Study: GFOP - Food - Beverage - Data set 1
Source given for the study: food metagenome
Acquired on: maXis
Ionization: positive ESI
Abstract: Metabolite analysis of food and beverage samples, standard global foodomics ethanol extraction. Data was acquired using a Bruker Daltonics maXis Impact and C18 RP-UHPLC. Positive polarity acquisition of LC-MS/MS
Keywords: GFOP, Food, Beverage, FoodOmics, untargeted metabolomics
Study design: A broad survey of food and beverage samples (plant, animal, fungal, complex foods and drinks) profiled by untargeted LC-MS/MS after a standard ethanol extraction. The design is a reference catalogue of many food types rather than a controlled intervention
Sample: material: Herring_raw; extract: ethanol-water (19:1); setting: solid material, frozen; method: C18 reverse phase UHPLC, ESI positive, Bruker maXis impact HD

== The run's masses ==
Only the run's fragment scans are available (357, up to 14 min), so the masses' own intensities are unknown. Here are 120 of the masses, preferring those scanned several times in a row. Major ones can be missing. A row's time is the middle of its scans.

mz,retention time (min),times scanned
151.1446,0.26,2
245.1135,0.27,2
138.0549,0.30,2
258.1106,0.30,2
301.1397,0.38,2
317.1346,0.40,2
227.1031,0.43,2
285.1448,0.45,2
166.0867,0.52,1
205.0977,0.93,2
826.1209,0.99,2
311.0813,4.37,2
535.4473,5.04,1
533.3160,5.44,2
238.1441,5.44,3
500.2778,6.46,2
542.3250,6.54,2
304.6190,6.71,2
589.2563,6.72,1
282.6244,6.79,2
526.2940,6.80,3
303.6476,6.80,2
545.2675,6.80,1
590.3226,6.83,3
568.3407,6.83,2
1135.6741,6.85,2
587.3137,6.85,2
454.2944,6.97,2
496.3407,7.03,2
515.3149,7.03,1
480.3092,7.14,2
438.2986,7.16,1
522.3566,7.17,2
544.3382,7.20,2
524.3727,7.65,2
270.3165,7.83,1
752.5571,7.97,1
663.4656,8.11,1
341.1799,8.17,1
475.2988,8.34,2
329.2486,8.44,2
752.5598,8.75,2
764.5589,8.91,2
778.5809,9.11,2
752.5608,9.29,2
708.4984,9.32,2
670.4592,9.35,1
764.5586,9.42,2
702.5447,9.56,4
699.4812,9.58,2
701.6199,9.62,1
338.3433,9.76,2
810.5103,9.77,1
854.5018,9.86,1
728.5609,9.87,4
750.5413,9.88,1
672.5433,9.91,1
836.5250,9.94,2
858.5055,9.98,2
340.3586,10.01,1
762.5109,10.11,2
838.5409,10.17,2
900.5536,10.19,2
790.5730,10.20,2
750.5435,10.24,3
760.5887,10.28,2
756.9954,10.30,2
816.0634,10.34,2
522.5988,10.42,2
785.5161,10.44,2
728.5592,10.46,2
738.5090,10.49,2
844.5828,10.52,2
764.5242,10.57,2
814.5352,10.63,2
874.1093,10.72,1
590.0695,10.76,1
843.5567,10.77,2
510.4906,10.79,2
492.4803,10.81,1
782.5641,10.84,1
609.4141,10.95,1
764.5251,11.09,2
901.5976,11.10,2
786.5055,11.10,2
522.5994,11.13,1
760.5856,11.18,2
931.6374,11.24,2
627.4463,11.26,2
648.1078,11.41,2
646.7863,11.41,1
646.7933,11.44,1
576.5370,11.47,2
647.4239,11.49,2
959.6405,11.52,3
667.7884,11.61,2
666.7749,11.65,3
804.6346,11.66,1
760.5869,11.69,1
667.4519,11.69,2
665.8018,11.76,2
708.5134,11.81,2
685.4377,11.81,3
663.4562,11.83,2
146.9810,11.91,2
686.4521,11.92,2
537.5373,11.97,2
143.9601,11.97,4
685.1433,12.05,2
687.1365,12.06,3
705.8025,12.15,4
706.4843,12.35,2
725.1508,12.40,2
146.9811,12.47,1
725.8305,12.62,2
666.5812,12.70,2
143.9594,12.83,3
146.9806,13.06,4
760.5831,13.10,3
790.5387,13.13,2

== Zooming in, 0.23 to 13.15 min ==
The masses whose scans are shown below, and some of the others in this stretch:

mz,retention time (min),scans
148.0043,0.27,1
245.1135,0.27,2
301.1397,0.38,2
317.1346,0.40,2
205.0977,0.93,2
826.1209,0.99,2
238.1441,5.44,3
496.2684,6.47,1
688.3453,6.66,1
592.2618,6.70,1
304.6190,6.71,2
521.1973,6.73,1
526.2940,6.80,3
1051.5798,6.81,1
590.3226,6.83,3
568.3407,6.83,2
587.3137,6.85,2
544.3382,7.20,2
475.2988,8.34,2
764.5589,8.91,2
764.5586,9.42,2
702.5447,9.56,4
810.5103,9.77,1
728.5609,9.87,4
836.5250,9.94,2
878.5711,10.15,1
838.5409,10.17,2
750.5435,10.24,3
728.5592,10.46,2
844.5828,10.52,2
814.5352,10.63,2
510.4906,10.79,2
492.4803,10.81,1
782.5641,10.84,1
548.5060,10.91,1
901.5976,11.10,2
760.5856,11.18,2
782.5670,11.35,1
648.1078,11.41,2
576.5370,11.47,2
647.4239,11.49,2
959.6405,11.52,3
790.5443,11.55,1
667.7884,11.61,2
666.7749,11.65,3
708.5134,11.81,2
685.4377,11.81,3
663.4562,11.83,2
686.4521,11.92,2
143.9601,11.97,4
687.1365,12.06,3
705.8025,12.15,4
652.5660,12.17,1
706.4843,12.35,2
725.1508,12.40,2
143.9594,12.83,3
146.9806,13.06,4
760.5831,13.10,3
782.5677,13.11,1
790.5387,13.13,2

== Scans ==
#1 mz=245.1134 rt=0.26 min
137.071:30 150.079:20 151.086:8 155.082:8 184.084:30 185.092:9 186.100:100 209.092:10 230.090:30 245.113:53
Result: [M+H]+ of C10H16N2O5, probably Palythine, COC1=C(NCC(=O)O)CC(O)(CO)CC1=N. Confidence 0.81. Likely class: Carboxylic acids and derivatives.
Structure candidates for C10H16N2O5 [M+H]+, most likely first:
- 81% Palythine, COC1=C(NCC(=O)O)CC(O)(CO)CC1=N
- 19% not listed

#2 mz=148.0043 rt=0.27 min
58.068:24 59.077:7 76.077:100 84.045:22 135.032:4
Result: Ion formula probably C2H7NNaO3S+. Some main peaks are unassigned, so the spectrum may be mixed.

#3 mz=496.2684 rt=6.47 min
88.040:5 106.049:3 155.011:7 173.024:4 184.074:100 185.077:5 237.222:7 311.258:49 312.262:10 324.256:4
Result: A weak lead: LPS 16:1, C22H42NO9P, [M+H]+. Confidence 0.55.

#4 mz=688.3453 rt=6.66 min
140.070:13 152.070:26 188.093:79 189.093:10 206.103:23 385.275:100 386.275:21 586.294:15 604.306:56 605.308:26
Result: [M+H]+ of C33H54NO12P; a weak lead is CCC=CCC=CCC=CCC=CCC=CCC=CCCC(=O)OC(CO)COP(=O)(O)OCCNCC1(O)OCC(O)C(O)C1O or something close to it. Confidence 0.51.
Structure candidates for C33H54NO12P [M+H]+, most likely first:
- 37% CCC=CCC=CCC=CCC=CCC=CCC=CCCC(=O)OC(CO)COP(=O)(O)OCCNCC1(O)OCC(O)C(O)C1O
- 33% CCC=CCC=CCC=CCC=CCC=CCC=CCCC(=O)OCC(O)COP(=O)(O)OCCNCC1(O)OCC(O)C(O)C1O
- 30% not listed

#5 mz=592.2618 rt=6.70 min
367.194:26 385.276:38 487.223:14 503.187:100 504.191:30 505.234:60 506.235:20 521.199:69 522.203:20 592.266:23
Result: Ion formula probably C28H44NNaO9P+.

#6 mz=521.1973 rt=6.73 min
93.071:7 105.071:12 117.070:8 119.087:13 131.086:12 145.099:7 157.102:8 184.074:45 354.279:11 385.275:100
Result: By mass alone: 157.102 C12H13+, 131.086 C10H11+, 117.070 C9H9+, 105.071 C8H9+. Formula: undetermined. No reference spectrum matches.

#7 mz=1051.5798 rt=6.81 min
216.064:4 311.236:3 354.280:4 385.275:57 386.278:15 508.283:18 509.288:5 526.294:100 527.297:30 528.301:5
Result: Ion formula probably C54H89N2O14P2+. Some main peaks are unassigned, so the spectrum may be mixed.

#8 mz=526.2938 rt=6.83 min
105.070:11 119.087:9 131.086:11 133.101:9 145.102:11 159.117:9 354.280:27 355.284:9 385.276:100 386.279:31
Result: LPE 22:6, C27H44NO7P, [M+H]+; lysophosphatidylethanolamine by its class-specific fragments.

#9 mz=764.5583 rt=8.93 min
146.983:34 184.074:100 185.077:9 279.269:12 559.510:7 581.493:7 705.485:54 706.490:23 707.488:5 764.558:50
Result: Precursor loses C3H9N to 705.485. Ion formula probably C42H80NNaO7P+. Confidence 0.64.

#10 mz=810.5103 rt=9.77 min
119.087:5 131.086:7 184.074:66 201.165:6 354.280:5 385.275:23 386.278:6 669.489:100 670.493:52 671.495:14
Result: Ion formula C47H73NO8P+; adduct and structure open. Confidence 0.97. Likely class: Glycerophospholipids.

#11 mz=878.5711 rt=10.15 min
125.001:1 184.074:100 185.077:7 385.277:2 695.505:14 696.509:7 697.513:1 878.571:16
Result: phosphatidylcholine; PC 44:12; C52H80NO8P; [M+H]+.

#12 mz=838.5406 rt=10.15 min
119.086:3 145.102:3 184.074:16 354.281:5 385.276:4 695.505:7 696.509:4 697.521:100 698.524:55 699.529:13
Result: Ion formula C49H77NO8P+; adduct and structure open. Confidence 0.98. Likely class: Glycerophospholipids.

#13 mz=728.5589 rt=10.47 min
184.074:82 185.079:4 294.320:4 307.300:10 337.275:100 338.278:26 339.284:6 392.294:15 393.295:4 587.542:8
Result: Ion formula C41H79NO7P+; adduct and structure open. Confidence 1.00. Likely class: Glycerophospholipids.

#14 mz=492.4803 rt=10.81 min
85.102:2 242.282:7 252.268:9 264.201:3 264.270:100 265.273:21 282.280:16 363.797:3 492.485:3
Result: Lipid: Cer 18:1;O2/14:0 (C32H63NO3, [M+H-H2O]+).

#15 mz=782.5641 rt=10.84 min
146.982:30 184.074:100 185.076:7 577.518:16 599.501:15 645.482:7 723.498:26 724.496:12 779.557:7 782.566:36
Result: Ion formula C42H82NNaO8P+; adduct and structure open. Confidence 0.97. Likely class: Glycerophospholipids.

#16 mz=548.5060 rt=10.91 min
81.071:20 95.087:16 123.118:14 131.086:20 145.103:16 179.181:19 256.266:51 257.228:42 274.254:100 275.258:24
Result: Ion formula probably C35H66NO3+. A better scan would help confirm this. Confidence 0.78.

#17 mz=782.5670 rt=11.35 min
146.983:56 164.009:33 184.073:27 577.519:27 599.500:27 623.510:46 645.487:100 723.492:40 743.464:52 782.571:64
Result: C42H82NNaO8P+; most likely C42H82NO8P as [M+Na]+. No structure assigned. Confidence 0.82. Likely class: Glycerophospholipids. A better scan would help confirm this.

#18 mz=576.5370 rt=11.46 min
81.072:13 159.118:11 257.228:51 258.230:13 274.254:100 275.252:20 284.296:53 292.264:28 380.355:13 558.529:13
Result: C37H70NO3+; most likely C37H69NO3 as [M+H]+. No structure assigned. Confidence 0.97.

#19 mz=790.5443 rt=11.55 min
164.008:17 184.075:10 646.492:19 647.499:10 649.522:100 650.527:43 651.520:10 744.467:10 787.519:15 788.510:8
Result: Ion formula C45H77NO8P+; adduct and structure open. Confidence 0.99. Likely class: Glycerophospholipids.

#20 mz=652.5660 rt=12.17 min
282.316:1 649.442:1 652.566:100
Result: A weak lead: Cer 41:4;O2, C41H75NO3, [M+Na]+. Another ion of the same compound would help confirm this. Confidence 0.60.

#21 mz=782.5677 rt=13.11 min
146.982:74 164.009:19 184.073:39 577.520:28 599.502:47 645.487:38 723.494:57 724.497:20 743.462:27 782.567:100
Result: C42H82NNaO8P+; most likely C42H82NO8P as [M+Na]+. No structure assigned. Confidence 0.91. Likely class: Glycerophospholipids.

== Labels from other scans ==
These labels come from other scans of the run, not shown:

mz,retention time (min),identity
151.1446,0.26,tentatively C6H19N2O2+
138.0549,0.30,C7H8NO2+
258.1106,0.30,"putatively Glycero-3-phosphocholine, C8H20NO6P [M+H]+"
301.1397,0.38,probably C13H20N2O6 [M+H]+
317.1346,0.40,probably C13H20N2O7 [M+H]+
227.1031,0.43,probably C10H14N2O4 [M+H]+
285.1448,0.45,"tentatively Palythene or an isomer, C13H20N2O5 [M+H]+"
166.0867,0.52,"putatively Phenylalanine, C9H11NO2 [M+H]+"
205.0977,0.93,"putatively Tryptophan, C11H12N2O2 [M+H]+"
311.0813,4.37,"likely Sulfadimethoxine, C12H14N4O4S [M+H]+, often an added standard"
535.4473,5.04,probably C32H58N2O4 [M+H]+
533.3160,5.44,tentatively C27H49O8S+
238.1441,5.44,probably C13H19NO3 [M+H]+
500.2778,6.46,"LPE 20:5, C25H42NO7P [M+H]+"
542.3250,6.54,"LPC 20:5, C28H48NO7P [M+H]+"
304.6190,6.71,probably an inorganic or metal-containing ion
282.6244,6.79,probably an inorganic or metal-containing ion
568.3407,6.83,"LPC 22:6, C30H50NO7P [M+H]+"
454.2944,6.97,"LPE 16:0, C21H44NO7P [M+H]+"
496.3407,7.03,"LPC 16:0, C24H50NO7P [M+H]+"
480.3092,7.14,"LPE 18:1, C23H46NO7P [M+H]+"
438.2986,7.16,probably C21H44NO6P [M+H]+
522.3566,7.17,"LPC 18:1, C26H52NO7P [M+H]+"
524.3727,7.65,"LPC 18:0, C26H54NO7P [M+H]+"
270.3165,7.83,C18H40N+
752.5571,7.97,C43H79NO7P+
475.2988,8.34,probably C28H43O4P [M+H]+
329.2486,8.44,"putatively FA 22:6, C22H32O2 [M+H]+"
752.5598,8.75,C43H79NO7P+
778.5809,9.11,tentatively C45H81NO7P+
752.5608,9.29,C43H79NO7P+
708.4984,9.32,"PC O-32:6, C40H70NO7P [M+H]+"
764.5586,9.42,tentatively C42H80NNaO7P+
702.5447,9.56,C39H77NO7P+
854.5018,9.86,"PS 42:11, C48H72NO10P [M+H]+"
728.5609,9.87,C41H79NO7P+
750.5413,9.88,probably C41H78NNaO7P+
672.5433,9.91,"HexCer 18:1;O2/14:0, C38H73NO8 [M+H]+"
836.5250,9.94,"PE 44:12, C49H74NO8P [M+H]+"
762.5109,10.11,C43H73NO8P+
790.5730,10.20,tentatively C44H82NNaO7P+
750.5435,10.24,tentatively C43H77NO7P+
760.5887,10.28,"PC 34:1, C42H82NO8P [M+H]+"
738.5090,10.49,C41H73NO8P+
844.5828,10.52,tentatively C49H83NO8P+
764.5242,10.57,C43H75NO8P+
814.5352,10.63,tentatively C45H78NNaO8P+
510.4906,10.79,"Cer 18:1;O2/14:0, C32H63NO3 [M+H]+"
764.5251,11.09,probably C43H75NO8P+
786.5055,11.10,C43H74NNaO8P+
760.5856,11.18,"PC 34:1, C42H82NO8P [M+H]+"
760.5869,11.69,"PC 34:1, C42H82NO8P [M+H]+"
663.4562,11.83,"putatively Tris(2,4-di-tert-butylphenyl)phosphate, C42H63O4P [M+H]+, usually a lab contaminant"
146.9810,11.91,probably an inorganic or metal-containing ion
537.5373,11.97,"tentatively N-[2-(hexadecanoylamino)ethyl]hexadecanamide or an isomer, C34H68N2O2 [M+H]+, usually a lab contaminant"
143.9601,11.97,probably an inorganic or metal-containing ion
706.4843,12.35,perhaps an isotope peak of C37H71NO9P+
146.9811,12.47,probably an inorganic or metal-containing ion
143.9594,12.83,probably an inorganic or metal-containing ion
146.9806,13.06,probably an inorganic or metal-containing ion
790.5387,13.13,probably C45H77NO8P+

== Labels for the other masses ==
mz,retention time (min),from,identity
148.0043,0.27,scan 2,tentatively C2H7NNaO3S+ (the spectrum may be mixed)
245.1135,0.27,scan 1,"likely Palythine, C10H16N2O5 [M+H]+"
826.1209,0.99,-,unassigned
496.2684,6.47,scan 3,"tentatively LPS 16:1, C22H42NO9P [M+H]+"
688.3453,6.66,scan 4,"tentatively CCC=CCC=CCC=CCC=CCC=CCC=CCCC(=O)OC(CO)COP(=O)(O)OCCNCC1(O)OCC(O)C(O)C1O or an isomer, C33H54NO12P [M+H]+"
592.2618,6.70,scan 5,tentatively C28H44NNaO9P+
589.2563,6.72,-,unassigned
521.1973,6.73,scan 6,unassigned
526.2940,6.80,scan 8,"LPE 22:6, C27H44NO7P [M+H]+"
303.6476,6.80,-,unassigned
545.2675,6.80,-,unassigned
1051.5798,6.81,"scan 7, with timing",probably [2M+H]+ of the molecule that gives 526.2940 (LPE 22:6)
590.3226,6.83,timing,probably [M+Na]+ of the molecule that gives 568.3407 (LPC 22:6)
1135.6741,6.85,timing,probably [2M+H]+ of the molecule that gives 568.3407 (LPC 22:6)
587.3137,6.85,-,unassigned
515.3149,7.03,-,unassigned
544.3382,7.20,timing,probably [M+Na]+ of the molecule that gives 522.3566 (LPC 18:1)
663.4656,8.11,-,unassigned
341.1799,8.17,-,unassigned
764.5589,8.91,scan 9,tentatively C42H80NNaO7P+
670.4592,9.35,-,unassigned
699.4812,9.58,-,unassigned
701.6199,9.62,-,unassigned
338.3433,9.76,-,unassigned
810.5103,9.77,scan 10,C47H73NO8P+
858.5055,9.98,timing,probably [M+Na]+ of the molecule that gives 836.5250 (PE 44:12)
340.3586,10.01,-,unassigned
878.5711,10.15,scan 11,"PC 44:12, C52H80NO8P [M+H]+"
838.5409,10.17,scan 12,C49H77NO8P+
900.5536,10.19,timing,probably [M+Na]+ of the molecule that gives 878.5711 (PC 44:12)
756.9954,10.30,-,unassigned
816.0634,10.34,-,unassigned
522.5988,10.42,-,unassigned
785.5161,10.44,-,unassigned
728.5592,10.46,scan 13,C41H79NO7P+
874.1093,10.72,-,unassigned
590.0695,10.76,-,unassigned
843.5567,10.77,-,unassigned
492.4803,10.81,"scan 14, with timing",probably [M+H-H2O]+ of the molecule that gives 510.4906 (Cer 18:1;O2/14:0)
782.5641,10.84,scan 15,C42H82NNaO8P+
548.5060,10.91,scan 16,tentatively C35H66NO3+
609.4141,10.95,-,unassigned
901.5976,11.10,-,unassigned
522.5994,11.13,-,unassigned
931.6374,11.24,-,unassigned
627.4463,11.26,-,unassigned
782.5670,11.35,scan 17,probably C42H82NO8P [M+Na]+
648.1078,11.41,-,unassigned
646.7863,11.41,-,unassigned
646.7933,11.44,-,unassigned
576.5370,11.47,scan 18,probably C37H69NO3 [M+H]+
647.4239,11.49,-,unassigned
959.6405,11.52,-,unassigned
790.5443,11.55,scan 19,C45H77NO8P+
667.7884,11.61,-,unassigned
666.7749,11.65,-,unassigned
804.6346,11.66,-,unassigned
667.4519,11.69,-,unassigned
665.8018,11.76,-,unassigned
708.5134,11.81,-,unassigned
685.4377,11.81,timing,"probably [M+Na]+ of the molecule that gives 663.4562 (putatively Tris(2,4-di-tert-butylphenyl)phosphate), usually a lab contaminant"
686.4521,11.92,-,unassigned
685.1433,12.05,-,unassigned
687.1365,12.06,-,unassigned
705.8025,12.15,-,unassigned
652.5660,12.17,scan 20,"tentatively Cer 41:4;O2, C41H75NO3 [M+Na]+"
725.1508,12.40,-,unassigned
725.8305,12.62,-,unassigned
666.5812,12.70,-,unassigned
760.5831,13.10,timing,probably [M+H]+ of the molecule that gives 782.5677 (C42H82NO8P)
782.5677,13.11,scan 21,probably C42H82NO8P [M+Na]+

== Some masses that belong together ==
- At 6.80 min, 2 masses probably come from one molecule, LPE 22:6 (C27H44NO7P): 526.2940 [M+H]+ and 1051.5798 [2M+H]+.
- At 6.83 min, 3 masses probably come from one molecule, LPC 22:6 (C30H50NO7P): 568.3407 [M+H]+, 590.3226 [M+Na]+ and 1135.6741 [2M+H]+.
- At 7.17 min, 2 masses probably come from one molecule, LPC 18:1 (C26H52NO7P): 522.3566 [M+H]+ and 544.3382 [M+Na]+.
- At 9.94 min, 2 masses probably come from one molecule, PE 44:12 (C49H74NO8P): 836.5250 [M+H]+ and 858.5055 [M+Na]+.
- At 10.15 min, 2 masses probably come from one molecule, PC 44:12 (C52H80NO8P): 878.5711 [M+H]+ and 900.5536 [M+Na]+.
- At 10.79 min, 2 masses probably come from one molecule, Cer 18:1;O2/14:0 (C32H63NO3): 510.4906 [M+H]+ and 492.4803 [M+H-H2O]+.
- At 11.83 min, 2 masses probably come from one molecule, putatively Tris(2,4-di-tert-butylphenyl)phosphate (C42H63O4P), usually a lab contaminant: 663.4562 [M+H]+ and 685.4377 [M+Na]+.
- At 13.11 min, 2 masses probably come from one molecule, C42H82NO8P: 782.5677 [M+Na]+ and 760.5831 [M+H]+.